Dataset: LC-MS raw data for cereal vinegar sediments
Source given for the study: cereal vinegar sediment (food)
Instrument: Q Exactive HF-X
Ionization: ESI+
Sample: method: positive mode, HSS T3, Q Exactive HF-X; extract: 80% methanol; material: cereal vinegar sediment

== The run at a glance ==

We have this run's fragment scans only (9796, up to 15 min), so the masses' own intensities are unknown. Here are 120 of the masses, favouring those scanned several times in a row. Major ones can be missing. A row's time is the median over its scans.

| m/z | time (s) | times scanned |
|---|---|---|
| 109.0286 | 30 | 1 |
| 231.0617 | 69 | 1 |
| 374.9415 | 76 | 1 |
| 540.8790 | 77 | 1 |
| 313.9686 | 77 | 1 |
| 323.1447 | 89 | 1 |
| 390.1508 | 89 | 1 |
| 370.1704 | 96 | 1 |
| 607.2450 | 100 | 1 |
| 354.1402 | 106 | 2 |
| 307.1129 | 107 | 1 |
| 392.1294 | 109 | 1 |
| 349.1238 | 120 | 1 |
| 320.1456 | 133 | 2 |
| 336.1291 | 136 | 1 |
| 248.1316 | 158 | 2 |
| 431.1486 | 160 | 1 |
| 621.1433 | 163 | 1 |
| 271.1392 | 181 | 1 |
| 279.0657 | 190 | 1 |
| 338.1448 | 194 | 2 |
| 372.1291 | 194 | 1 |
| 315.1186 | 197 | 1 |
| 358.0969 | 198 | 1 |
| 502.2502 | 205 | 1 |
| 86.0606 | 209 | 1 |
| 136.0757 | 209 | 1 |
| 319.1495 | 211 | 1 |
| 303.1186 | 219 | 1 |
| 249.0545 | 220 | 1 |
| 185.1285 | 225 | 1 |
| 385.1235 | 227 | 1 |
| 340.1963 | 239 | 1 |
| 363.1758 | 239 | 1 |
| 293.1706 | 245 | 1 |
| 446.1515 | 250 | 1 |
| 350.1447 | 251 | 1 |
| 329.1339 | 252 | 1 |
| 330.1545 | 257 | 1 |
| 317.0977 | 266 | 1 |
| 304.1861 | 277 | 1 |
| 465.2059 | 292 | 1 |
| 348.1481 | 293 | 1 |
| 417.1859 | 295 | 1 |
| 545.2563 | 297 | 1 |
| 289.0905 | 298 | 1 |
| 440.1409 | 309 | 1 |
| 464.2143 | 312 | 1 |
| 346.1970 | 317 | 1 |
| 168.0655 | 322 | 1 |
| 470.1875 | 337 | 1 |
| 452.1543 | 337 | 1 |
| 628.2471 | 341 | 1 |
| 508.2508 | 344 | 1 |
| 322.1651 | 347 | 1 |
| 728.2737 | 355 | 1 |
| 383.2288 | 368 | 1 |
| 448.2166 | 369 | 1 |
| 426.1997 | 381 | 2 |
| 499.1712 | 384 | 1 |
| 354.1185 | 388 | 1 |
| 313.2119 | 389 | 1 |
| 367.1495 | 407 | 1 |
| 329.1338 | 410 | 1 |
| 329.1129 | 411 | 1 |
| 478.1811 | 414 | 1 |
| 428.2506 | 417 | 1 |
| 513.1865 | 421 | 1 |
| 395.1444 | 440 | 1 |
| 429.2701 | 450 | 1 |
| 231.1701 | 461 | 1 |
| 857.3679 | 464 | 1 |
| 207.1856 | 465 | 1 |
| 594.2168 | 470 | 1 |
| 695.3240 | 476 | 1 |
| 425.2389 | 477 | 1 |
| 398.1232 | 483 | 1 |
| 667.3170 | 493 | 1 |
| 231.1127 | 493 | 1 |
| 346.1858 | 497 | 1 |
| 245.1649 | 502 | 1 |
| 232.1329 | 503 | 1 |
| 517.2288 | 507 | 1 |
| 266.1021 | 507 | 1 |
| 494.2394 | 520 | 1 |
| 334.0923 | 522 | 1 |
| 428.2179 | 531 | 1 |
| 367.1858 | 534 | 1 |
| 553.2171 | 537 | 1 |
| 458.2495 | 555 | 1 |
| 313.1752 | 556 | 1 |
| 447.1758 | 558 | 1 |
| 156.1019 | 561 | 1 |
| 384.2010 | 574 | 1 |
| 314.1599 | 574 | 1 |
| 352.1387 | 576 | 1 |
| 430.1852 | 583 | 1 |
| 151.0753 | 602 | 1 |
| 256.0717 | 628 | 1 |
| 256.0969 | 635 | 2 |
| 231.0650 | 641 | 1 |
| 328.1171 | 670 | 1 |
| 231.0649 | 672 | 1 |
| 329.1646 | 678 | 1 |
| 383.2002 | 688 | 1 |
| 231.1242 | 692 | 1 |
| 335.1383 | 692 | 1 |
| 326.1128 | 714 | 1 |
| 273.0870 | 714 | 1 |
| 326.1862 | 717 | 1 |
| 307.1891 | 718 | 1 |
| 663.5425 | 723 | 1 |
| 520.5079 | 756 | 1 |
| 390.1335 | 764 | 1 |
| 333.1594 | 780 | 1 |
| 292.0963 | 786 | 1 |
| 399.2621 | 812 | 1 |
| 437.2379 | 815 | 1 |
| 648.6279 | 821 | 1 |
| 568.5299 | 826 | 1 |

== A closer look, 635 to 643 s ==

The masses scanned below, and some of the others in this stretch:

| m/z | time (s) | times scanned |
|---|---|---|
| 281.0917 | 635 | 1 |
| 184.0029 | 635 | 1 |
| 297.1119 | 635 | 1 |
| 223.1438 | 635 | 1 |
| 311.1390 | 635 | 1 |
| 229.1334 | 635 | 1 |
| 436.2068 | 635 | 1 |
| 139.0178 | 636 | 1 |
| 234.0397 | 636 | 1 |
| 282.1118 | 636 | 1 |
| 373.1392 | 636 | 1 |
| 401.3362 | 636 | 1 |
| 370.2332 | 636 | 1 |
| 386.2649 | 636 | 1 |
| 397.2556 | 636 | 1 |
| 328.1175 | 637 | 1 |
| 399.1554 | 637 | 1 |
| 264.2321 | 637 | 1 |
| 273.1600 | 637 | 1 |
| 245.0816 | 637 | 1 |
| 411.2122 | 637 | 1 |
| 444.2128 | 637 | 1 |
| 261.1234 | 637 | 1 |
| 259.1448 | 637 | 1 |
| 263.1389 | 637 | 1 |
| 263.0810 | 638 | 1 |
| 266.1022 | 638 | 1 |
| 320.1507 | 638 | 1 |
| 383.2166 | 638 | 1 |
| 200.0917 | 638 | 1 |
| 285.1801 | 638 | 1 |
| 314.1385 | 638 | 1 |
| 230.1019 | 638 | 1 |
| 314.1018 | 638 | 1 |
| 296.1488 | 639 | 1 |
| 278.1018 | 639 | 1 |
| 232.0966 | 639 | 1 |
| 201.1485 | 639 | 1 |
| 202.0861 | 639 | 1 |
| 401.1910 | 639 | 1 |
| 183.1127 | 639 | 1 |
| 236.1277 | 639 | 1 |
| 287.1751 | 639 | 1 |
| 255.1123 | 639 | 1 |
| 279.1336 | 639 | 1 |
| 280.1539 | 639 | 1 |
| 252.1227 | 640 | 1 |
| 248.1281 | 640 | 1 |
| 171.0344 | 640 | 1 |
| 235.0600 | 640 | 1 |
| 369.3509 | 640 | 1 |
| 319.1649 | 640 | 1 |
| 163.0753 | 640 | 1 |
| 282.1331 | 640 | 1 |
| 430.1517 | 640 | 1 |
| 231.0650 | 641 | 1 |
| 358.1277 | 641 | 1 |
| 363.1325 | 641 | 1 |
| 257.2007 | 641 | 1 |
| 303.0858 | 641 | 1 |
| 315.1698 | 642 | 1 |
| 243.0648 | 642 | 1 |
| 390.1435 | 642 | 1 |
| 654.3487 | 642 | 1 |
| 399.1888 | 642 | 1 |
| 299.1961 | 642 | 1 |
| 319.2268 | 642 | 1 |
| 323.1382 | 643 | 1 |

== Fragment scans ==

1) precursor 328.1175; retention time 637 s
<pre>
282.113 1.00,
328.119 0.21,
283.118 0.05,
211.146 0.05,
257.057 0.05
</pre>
Tentative composition C18H18NO5+.
Annotated peaks:
m/z 282.113 C17H16NO3+ (CH2O2 lost)
m/z 328.119 C18H18NO5+ (precursor)

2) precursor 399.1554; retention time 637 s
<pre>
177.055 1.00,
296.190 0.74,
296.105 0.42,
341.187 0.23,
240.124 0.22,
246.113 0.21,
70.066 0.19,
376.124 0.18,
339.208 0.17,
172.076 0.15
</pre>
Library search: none. No confident formula. Fragments with one fitting formula: 70.066 C4H8N+. Often a marker: 70.066 (proline immonium); isomers are possible.

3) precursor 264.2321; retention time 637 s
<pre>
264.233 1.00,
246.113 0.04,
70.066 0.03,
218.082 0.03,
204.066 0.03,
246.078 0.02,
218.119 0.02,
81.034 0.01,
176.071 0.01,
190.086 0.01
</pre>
Tentative composition C17H30NO+. The call may need more than this one scan.

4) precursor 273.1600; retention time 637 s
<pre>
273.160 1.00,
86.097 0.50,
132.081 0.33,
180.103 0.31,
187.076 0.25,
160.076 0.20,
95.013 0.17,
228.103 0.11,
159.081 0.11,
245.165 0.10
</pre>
Level 4: C16H21N2O2+.
Annotated peaks:
m/z 86.097 C5H12N+
m/z 95.013 C5H3O2+
m/z 132.081 C9H10N+
m/z 159.081 C11H11O+
m/z 160.076 C10H10NO+
m/z 180.103 C10H14NO2+ (C6H7N lost)
m/z 187.076 C12H11O2+ (C4H10N2 lost)
m/z 228.103 C14H14NO2+ (C2H7N lost)
m/z 245.165 C15H21N2O+ (CO lost)
m/z 273.160 C16H21N2O2+ (precursor)

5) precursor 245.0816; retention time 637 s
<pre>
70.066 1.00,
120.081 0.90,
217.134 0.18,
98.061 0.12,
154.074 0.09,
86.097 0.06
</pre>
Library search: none. No confident formula. Fragments with one fitting formula: 98.061 C5H8NO+, 86.097 C5H12N+, 70.066 C4H8N+. Often a marker: 70.066 (proline immonium); isomers are possible.

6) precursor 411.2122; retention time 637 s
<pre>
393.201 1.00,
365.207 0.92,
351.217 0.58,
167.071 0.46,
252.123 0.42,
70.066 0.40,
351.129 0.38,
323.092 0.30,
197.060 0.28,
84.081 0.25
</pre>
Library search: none. No confident formula. Fragments with one fitting formula: 167.071 C9H11O3+, 84.081 C5H10N+, 70.066 C4H8N+. Often a marker: 84.081 (lysine or pipecolate immonium), 70.066 (proline immonium); isomers are possible.

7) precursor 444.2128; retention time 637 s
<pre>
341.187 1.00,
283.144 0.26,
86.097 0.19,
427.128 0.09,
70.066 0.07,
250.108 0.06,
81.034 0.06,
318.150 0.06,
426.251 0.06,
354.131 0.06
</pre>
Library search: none. Formula candidates: C23H30N3O6+, score 0.50. Top candidate: [M+H]+ of C23H29N3O6. If C23H30N3O6+: assigned product ions: 341.187 C20H25N2O3+, 318.150 C21H20NO2+, 250.108 C13H16NO4+, 86.097 C5H12N+, 81.034 C5H5O+, 70.066 C4H8N+.

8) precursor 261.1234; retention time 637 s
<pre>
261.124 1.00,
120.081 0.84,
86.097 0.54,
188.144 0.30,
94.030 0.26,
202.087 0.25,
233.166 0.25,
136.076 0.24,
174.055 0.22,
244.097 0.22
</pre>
[M+H]+ of C14H16N2O3; probably cyclo(tyrosyl-prolyl), O=C1NC(Cc2ccc(O)cc2)C(=O)N2CCCC12 or a near isomer. Likely class: Carboxylic acids and derivatives.
Chance of each structure for C14H16N2O3 [M+H]+:
cyclo(tyrosyl-prolyl), O=C1NC(Cc2ccc(O)cc2)C(=O)N2CCCC12 0.10
none of these 0.90
Annotated peaks:
m/z 86.097 C5H12N+
m/z 94.030 C5H4NO+
m/z 120.081 C8H10N+
m/z 136.076 C8H10NO+
m/z 174.055 C10H8NO2+ (C4H9NO lost)
m/z 202.087 C12H12NO2+ (C2H5NO lost)
m/z 244.097 C14H14NO3+ (NH3 lost)
m/z 261.124 C14H17N2O3+ (precursor)

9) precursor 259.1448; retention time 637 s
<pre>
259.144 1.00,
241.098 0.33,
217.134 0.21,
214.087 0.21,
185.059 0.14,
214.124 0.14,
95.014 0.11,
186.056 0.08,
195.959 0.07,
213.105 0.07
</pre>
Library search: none. No confident formula. Precursor loses C2H2O to 217.134, CH3NO to 214.124, C2H7N to 214.087, C2H6O to 213.105. Fragments with one fitting formula: 95.014 C5H3O2+.

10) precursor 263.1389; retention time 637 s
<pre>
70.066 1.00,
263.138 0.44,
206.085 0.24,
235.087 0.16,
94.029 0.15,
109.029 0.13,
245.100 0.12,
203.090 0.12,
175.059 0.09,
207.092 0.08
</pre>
Ion C14H19N2O3+, likely [M+H]+ of C14H18N2O3; structure open.
Chance of each structure for C14H18N2O3 [M+H]+:
Prolylyphenylalanine, O=C(O)C(Cc1ccccc1)NC(=O)C1CCCN1 0.13
none of these 0.87
Annotated peaks:
m/z 70.066 C4H8N+
m/z 94.029 C5H4NO+
m/z 109.029 C6H5O2+
m/z 263.138 C14H19N2O3+ (precursor)

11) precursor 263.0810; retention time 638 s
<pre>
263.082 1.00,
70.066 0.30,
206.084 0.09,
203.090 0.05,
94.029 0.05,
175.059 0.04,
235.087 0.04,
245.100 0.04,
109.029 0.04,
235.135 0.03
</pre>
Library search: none. Formula candidates: C16H11N2O2+, score 0.41. Precursor loses CO to 235.087. Fragments with one fitting formula: 109.029 C6H5O2+, 94.029 C5H4NO+, 70.066 C4H8N+. Often a marker: 70.066 (proline immonium); isomers are possible.

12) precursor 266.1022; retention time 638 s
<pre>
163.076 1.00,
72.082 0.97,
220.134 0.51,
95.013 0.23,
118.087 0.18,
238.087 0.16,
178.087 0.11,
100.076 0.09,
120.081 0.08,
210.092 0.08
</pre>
Ion C13H16NO5+, likely [M+H]+ of C13H15NO5; structure open.
Annotated peaks:
m/z 72.082 C4H10N+
m/z 95.013 C5H3O2+
m/z 100.076 C5H10NO+
m/z 118.087 C5H12NO2+
m/z 120.081 C8H10N+
m/z 163.076 C10H11O2+
m/z 178.087 C10H12NO2+ (C3H4O3 lost)

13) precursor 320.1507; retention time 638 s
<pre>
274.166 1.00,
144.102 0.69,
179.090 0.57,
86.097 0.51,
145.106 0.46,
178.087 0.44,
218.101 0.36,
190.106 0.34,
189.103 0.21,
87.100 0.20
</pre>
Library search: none. No confident formula. Fragments with one fitting formula: 144.102 C7H14NO2+, 86.097 C5H12N+. Often a marker: 86.097 (leucine or isoleucine immonium); isomers are possible.

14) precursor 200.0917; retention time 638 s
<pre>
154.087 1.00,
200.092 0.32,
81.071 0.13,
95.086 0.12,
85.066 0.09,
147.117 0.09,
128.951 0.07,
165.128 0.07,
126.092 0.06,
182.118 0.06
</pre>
Composition C9H14NO4+; not identified further. Likely class: Carboxylic acids and derivatives.
Annotated peaks:
m/z 81.071 C6H9+
m/z 85.066 C5H9O+
m/z 95.086 C7H11+
m/z 126.092 C7H12NO+ (C2H2O3 lost)
m/z 154.087 C8H12NO2+ (CH2O2 lost)
m/z 200.092 C9H14NO4+ (precursor)

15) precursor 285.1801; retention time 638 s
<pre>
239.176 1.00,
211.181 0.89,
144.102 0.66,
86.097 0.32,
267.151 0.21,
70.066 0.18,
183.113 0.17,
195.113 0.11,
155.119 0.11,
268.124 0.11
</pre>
Ion C14H25N2O4+, likely [M+H]+ of C14H24N2O4; structure open. Likely class: Carboxylic acids and derivatives.
Annotated peaks:
m/z 70.066 C4H8N+
m/z 86.097 C5H12N+
m/z 144.102 C7H14NO2+
m/z 155.119 C8H15N2O+
m/z 183.113 C9H15N2O2+
m/z 195.113 C10H15N2O2+ (C4H10O2 lost)
m/z 211.181 C12H23N2O+ (C2H2O3 lost)
m/z 239.176 C13H23N2O2+ (CH2O2 lost)

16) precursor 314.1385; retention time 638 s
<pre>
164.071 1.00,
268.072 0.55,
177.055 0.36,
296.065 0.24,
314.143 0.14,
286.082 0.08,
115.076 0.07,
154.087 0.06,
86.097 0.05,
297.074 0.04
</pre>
Ion C18H20NO4+, likely [M+H]+ of C18H19NO4; structure open.
Annotated peaks:
m/z 86.097 C5H12N+
m/z 115.076 C6H11O2+
m/z 154.087 C8H12NO2+
m/z 164.071 C9H10NO2+
m/z 177.055 C10H9O3+
m/z 314.143 C18H20NO4+ (precursor)

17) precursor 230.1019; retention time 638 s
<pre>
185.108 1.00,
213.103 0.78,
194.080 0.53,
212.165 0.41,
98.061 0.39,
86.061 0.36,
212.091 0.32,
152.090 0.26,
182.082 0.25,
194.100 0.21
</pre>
Tentative composition C10H16NO5+. The call may need more than this one scan.

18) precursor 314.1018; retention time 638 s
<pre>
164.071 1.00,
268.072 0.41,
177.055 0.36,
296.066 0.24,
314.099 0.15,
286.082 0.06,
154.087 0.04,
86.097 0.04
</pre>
Tentative composition C17H16NO5+.
Chance of each structure for C17H15NO5 [M+H]+:
Avenanthramide E, COc1cc(C=CC(=O)Nc2ccccc2C(=O)O)ccc1O 0.15
none of these 0.85
Annotated peaks:
m/z 164.071 C9H10NO2+
m/z 177.055 C10H9O3+

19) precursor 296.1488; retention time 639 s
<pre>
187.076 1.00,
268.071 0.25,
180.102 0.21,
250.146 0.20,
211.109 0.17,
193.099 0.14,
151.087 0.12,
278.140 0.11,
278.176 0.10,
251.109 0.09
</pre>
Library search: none. Formula candidates: C15H22NO5+, score 0.91. Top candidate: [M+H]+ of C15H21NO5. If C15H22NO5+: peaks explained: 278.140 C15H20NO4+, 250.146 C14H20NO3+, 187.076 C12H11O2+, 180.102 C10H14NO2+. Precursor loses H2O to 278.140, CH2O2 to 250.146.

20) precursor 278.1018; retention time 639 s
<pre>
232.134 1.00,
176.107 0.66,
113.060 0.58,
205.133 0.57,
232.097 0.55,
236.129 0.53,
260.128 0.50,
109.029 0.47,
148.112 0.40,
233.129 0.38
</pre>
Tentative composition C14H16NO5+. This ion alone may not settle the call.
Annotated peaks:
m/z 109.029 C6H5O2+
m/z 113.060 C6H9O2+
m/z 148.112 C10H14N+
m/z 176.107 C11H14NO+
m/z 232.097 C13H14NO3+ (CH2O2 lost)

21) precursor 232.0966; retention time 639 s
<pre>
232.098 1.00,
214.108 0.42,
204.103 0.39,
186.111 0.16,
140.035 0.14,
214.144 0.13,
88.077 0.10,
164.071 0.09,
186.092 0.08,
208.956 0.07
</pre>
Tentative composition C13H14NO3+.
Annotated peaks:
m/z 140.035 C6H6NO3+ (C7H8 lost)
m/z 164.071 C9H10NO2+ (C4H4O lost)
m/z 186.092 C12H12NO+ (CH2O2 lost)
m/z 204.103 C12H14NO2+ (CO lost)
m/z 232.098 C13H14NO3+ (precursor)

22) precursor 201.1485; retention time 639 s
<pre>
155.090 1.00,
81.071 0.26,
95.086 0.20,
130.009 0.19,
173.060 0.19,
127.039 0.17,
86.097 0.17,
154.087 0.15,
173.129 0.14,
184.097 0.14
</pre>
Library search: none. No confident formula. Fragments with one fitting formula: 95.086 C7H11+, 81.071 C6H9+.

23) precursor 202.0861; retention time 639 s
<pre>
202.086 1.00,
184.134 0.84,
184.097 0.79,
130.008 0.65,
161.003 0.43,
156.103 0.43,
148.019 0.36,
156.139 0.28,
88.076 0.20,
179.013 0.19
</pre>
Composition C12H12NO2+; not identified further. Possibly formed in the source.

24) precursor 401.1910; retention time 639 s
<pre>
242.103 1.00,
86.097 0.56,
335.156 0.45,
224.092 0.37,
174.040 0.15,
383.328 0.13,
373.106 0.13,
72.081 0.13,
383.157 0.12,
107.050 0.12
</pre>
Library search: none. No confident formula. Fragments with one fitting formula: 107.050 C7H7O+, 86.097 C5H12N+, 72.081 C4H10N+. Often a marker: 86.097 (leucine or isoleucine immonium); isomers are possible.

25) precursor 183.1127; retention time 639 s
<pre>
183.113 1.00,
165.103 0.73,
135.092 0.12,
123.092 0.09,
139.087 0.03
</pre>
Composition C9H15N2O2+; not identified further.
Annotated peaks:
m/z 123.092 C7H11N2+ (C2H4O2 lost)
m/z 135.092 C8H11N2+ (CH4O2 lost)
m/z 139.087 C7H11N2O+ (C2H4O lost)
m/z 165.103 C9H13N2O+ (H2O lost)
m/z 183.113 C9H15N2O2+ (precursor)

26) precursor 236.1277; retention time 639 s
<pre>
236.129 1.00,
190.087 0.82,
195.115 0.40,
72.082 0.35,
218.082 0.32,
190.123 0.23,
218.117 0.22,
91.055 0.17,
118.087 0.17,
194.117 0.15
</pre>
Ion C13H18NO3+, likely [M+H]+ of C13H17NO3; structure open.
Annotated peaks:
m/z 72.082 C4H10N+
m/z 91.055 C7H7+
m/z 118.087 C5H12NO2+
m/z 190.087 C11H12NO2+ (C2H6O lost)
m/z 190.123 C12H16NO+ (CH2O2 lost)
m/z 236.129 C13H18NO3+ (precursor)

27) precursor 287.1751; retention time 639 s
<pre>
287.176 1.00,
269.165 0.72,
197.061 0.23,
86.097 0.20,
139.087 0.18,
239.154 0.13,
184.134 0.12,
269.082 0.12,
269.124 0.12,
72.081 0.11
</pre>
Tentative composition C17H23N2O2+.

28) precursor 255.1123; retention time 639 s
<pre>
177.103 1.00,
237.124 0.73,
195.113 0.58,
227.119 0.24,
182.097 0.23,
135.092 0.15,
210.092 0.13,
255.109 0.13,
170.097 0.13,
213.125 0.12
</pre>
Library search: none. No confident formula. Precursor loses CO to 227.119, CH3NO to 210.092. Fragments with one fitting formula: 170.097 C12H12N+, 135.092 C8H11N2+.

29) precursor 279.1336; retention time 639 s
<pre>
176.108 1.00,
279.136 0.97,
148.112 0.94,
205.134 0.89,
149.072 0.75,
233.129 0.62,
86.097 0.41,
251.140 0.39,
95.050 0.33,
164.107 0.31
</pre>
Tentative composition C14H19N2O4+.
Annotated peaks:
m/z 86.097 C5H12N+
m/z 95.050 C6H7O+
m/z 148.112 C10H14N+
m/z 149.072 C8H9N2O+
m/z 164.107 C10H14NO+
m/z 176.108 C11H14NO+
m/z 205.134 C12H17N2O+ (C2H2O3 lost)
m/z 233.129 C13H17N2O2+ (CH2O2 lost)
m/z 251.140 C13H19N2O3+ (CO lost)
m/z 279.136 C14H19N2O4+ (precursor)

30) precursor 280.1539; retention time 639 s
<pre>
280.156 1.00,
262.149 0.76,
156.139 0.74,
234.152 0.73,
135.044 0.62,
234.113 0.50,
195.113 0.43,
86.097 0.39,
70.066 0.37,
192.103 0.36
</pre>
Tentative composition C15H22NO4+.
Annotated peaks:
m/z 70.066 C4H8N+
m/z 86.097 C5H12N+
m/z 135.044 C8H7O2+
m/z 156.139 C9H18NO+
m/z 192.103 C11H14NO2+ (C4H8O2 lost)
m/z 234.113 C13H16NO3+ (C2H6O lost)
m/z 280.156 C15H22NO4+ (precursor)

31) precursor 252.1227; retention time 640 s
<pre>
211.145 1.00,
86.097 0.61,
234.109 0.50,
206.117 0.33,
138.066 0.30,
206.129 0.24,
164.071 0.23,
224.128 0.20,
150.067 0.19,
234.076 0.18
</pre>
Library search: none. No confident formula. Precursor loses CO to 224.128, CH2O2 to 206.117. Fragments with one fitting formula: 86.097 C5H12N+. Often a marker: 86.097 (leucine or isoleucine immonium); isomers are possible.

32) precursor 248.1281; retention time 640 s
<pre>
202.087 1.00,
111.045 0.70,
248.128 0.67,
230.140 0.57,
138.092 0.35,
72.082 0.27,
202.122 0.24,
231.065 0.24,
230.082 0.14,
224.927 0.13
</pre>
Ion C14H18NO3+, likely [M+H]+ of C14H17NO3; structure open.
Annotated peaks:
m/z 72.082 C4H10N+
m/z 111.045 C6H7O2+
m/z 138.092 C8H12NO+
m/z 202.087 C12H12NO2+ (C2H6O lost)
m/z 248.128 C14H18NO3+ (precursor)

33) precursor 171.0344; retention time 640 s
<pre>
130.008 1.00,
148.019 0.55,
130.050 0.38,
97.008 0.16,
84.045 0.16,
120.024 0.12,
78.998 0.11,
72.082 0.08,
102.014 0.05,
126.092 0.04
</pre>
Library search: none. No confident formula. Fragments with one fitting formula: 84.045 C4H6NO+. Often a marker: 84.045 (glutamate or glutamine fragment); isomers are possible.

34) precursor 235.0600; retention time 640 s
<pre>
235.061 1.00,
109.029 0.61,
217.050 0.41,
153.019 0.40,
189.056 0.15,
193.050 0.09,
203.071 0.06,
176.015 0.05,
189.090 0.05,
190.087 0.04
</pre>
Ion C12H11O5+, likely [M+H]+ of C12H10O5; structure open.
Annotated peaks:
m/z 109.029 C6H5O2+
m/z 153.019 C7H5O4+ (C5H6O lost)
m/z 189.056 C11H9O3+ (CH2O2 lost)
m/z 193.050 C10H9O4+ (C2H2O lost)
m/z 217.050 C12H9O4+ (H2O lost)
m/z 235.061 C12H11O5+ (precursor)

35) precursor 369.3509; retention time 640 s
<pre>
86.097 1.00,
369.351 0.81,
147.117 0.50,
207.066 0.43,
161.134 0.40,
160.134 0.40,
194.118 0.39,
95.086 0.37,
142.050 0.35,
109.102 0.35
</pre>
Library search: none. No confident formula. Fragments with one fitting formula: 160.134 C8H18NO2+, 147.117 C11H15+, 142.050 C6H8NO3+, 109.102 C8H13+, 95.086 C7H11+, 86.097 C5H12N+. Often a marker: 86.097 (leucine or isoleucine immonium); isomers are possible.

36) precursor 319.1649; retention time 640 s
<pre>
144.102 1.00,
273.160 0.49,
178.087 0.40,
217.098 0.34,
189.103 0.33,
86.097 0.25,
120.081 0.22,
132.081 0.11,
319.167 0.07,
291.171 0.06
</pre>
Ion C17H23N2O4+, likely [M+H]+ of C17H22N2O4; structure open. Likely class: Carboxylic acids and derivatives.
Annotated peaks:
m/z 86.097 C5H12N+
m/z 120.081 C8H10N+
m/z 132.081 C9H10N+
m/z 144.102 C7H14NO2+
m/z 178.087 C10H12NO2+
m/z 189.103 C11H13N2O+
m/z 217.098 C12H13N2O2+
m/z 273.160 C16H21N2O2+ (CH2O2 lost)
m/z 291.171 C16H23N2O3+ (CO lost)
m/z 319.167 C17H23N2O4+ (precursor)

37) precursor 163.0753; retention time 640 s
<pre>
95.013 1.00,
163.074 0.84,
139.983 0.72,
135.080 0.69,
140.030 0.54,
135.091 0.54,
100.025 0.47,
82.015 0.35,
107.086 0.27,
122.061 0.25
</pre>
Composition C10H11O2+; not identified further.

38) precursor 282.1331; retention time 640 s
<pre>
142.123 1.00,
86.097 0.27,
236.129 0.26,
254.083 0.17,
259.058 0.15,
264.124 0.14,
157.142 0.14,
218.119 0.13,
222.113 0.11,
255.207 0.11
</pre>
Tentative composition C14H20NO5+.
Annotated peaks:
m/z 86.097 C5H12N+
m/z 142.123 C8H16NO+
m/z 218.119 C13H16NO2+ (CH2O2 + H2O lost)
m/z 222.113 C12H16NO3+ (C2H4O2 lost)
m/z 236.129 C13H18NO3+ (CH2O2 lost)
m/z 264.124 C14H18NO4+ (H2O lost)

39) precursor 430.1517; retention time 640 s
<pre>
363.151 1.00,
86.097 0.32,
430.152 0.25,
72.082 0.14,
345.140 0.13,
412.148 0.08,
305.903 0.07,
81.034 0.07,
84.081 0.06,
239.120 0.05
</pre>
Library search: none. No confident formula. Fragments with one fitting formula: 86.097 C5H12N+, 84.081 C5H10N+, 81.034 C5H5O+, 72.082 C4H10N+. Often a marker: 86.097 (leucine or isoleucine immonium); isomers are possible.

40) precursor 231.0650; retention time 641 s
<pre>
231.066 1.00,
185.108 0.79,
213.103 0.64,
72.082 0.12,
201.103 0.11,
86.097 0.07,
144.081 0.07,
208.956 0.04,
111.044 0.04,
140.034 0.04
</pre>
Tentative composition C13H11O4+. This ion alone may not settle the call.

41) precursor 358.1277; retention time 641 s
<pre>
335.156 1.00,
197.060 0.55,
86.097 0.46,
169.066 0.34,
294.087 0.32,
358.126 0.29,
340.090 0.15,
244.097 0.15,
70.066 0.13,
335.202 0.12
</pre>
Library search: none. No confident formula. Fragments with one fitting formula: 86.097 C5H12N+, 70.066 C4H8N+. Often a marker: 86.097 (leucine or isoleucine immonium); isomers are possible.

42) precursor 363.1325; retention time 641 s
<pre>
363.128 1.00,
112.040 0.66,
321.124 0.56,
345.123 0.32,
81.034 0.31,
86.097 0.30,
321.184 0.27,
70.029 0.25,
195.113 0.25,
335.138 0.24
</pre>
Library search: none. No confident formula. Precursor loses H2O to 345.123, C2H2O to 321.124. Fragments with one fitting formula: 112.040 C5H6NO2+, 86.097 C5H12N+, 81.034 C5H5O+, 70.029 C3H4NO+. Often a marker: 86.097 (leucine or isoleucine immonium); isomers are possible.

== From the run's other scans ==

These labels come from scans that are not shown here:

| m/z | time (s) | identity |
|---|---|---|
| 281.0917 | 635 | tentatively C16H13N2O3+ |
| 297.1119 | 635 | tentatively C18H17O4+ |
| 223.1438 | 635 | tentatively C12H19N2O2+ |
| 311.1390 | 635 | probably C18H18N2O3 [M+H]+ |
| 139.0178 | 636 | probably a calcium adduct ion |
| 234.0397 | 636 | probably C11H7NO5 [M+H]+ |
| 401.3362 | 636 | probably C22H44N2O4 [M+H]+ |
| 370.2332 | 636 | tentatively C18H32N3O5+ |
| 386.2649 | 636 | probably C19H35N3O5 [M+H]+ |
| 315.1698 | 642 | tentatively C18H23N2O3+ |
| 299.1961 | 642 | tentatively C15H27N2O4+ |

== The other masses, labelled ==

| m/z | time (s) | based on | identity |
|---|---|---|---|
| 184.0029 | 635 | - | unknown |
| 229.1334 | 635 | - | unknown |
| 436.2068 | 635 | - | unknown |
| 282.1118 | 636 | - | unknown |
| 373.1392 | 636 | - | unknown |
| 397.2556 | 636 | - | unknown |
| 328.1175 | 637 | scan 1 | tentatively C18H18NO5+ |
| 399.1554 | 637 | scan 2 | unknown |
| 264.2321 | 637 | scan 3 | tentatively C17H30NO+ |
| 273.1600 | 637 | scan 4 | C16H21N2O2+ |
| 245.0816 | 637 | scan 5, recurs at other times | unknown (perhaps background, or a peak's tail) |
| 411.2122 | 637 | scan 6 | unknown |
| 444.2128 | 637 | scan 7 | unknown |
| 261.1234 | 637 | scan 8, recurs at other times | likely cyclo(tyrosyl-prolyl) or an isomer, C14H16N2O3 [M+H]+ (perhaps background, or a peak's tail) |
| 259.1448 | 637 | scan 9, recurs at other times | unknown (perhaps background, or a peak's tail) |
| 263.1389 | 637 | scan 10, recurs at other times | probably C14H18N2O3 [M+H]+ (perhaps background, or a peak's tail) |
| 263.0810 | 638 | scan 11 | unknown |
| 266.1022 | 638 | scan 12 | probably C13H15NO5 [M+H]+ |
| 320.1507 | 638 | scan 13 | unknown |
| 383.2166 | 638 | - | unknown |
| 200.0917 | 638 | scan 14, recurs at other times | C9H14NO4+ (perhaps background, or a peak's tail) |
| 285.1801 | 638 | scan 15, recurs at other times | probably C14H24N2O4 [M+H]+ (perhaps background, or a peak's tail) |
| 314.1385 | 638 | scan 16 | probably C18H19NO4 [M+H]+ |
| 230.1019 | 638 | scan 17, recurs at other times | tentatively C10H16NO5+ (perhaps background, or a peak's tail) |
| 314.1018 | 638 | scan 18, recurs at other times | tentatively C17H16NO5+ (perhaps background, or a peak's tail) |
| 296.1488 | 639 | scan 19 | unknown |
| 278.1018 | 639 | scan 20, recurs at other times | tentatively C14H16NO5+ (perhaps background, or a peak's tail) |
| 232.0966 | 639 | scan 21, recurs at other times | tentatively C13H14NO3+ (perhaps background, or a peak's tail) |
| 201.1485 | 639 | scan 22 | unknown |
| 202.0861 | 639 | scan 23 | probably C12H12NO2+ |
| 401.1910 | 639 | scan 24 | unknown |
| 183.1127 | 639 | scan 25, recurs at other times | C9H15N2O2+ (perhaps background, or a peak's tail) |
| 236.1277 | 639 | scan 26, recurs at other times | probably C13H17NO3 [M+H]+ (perhaps background, or a peak's tail) |
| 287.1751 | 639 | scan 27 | tentatively C17H23N2O2+ |
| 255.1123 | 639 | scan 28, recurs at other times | unknown (perhaps background, or a peak's tail) |
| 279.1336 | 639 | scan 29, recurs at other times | tentatively C14H19N2O4+ (perhaps background, or a peak's tail) |
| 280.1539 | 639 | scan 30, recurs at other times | tentatively C15H22NO4+ (perhaps background, or a peak's tail) |
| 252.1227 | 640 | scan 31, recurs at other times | unknown (perhaps background, or a peak's tail) |
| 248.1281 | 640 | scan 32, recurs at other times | probably C14H17NO3 [M+H]+ (perhaps background, or a peak's tail) |
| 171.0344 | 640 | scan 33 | unknown |
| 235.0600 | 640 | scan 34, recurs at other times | probably C12H10O5 [M+H]+ (perhaps background, or a peak's tail) |
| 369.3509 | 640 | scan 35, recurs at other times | unknown (perhaps background, or a peak's tail) |
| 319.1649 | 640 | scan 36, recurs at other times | probably C17H22N2O4 [M+H]+ (perhaps background, or a peak's tail) |
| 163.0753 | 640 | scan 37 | probably C10H11O2+ |
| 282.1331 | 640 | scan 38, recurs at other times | tentatively C14H20NO5+ (perhaps background, or a peak's tail) |
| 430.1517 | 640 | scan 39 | unknown |
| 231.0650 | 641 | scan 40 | tentatively C13H11O4+ |
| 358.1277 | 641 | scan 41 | unknown |
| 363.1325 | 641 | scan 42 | unknown |
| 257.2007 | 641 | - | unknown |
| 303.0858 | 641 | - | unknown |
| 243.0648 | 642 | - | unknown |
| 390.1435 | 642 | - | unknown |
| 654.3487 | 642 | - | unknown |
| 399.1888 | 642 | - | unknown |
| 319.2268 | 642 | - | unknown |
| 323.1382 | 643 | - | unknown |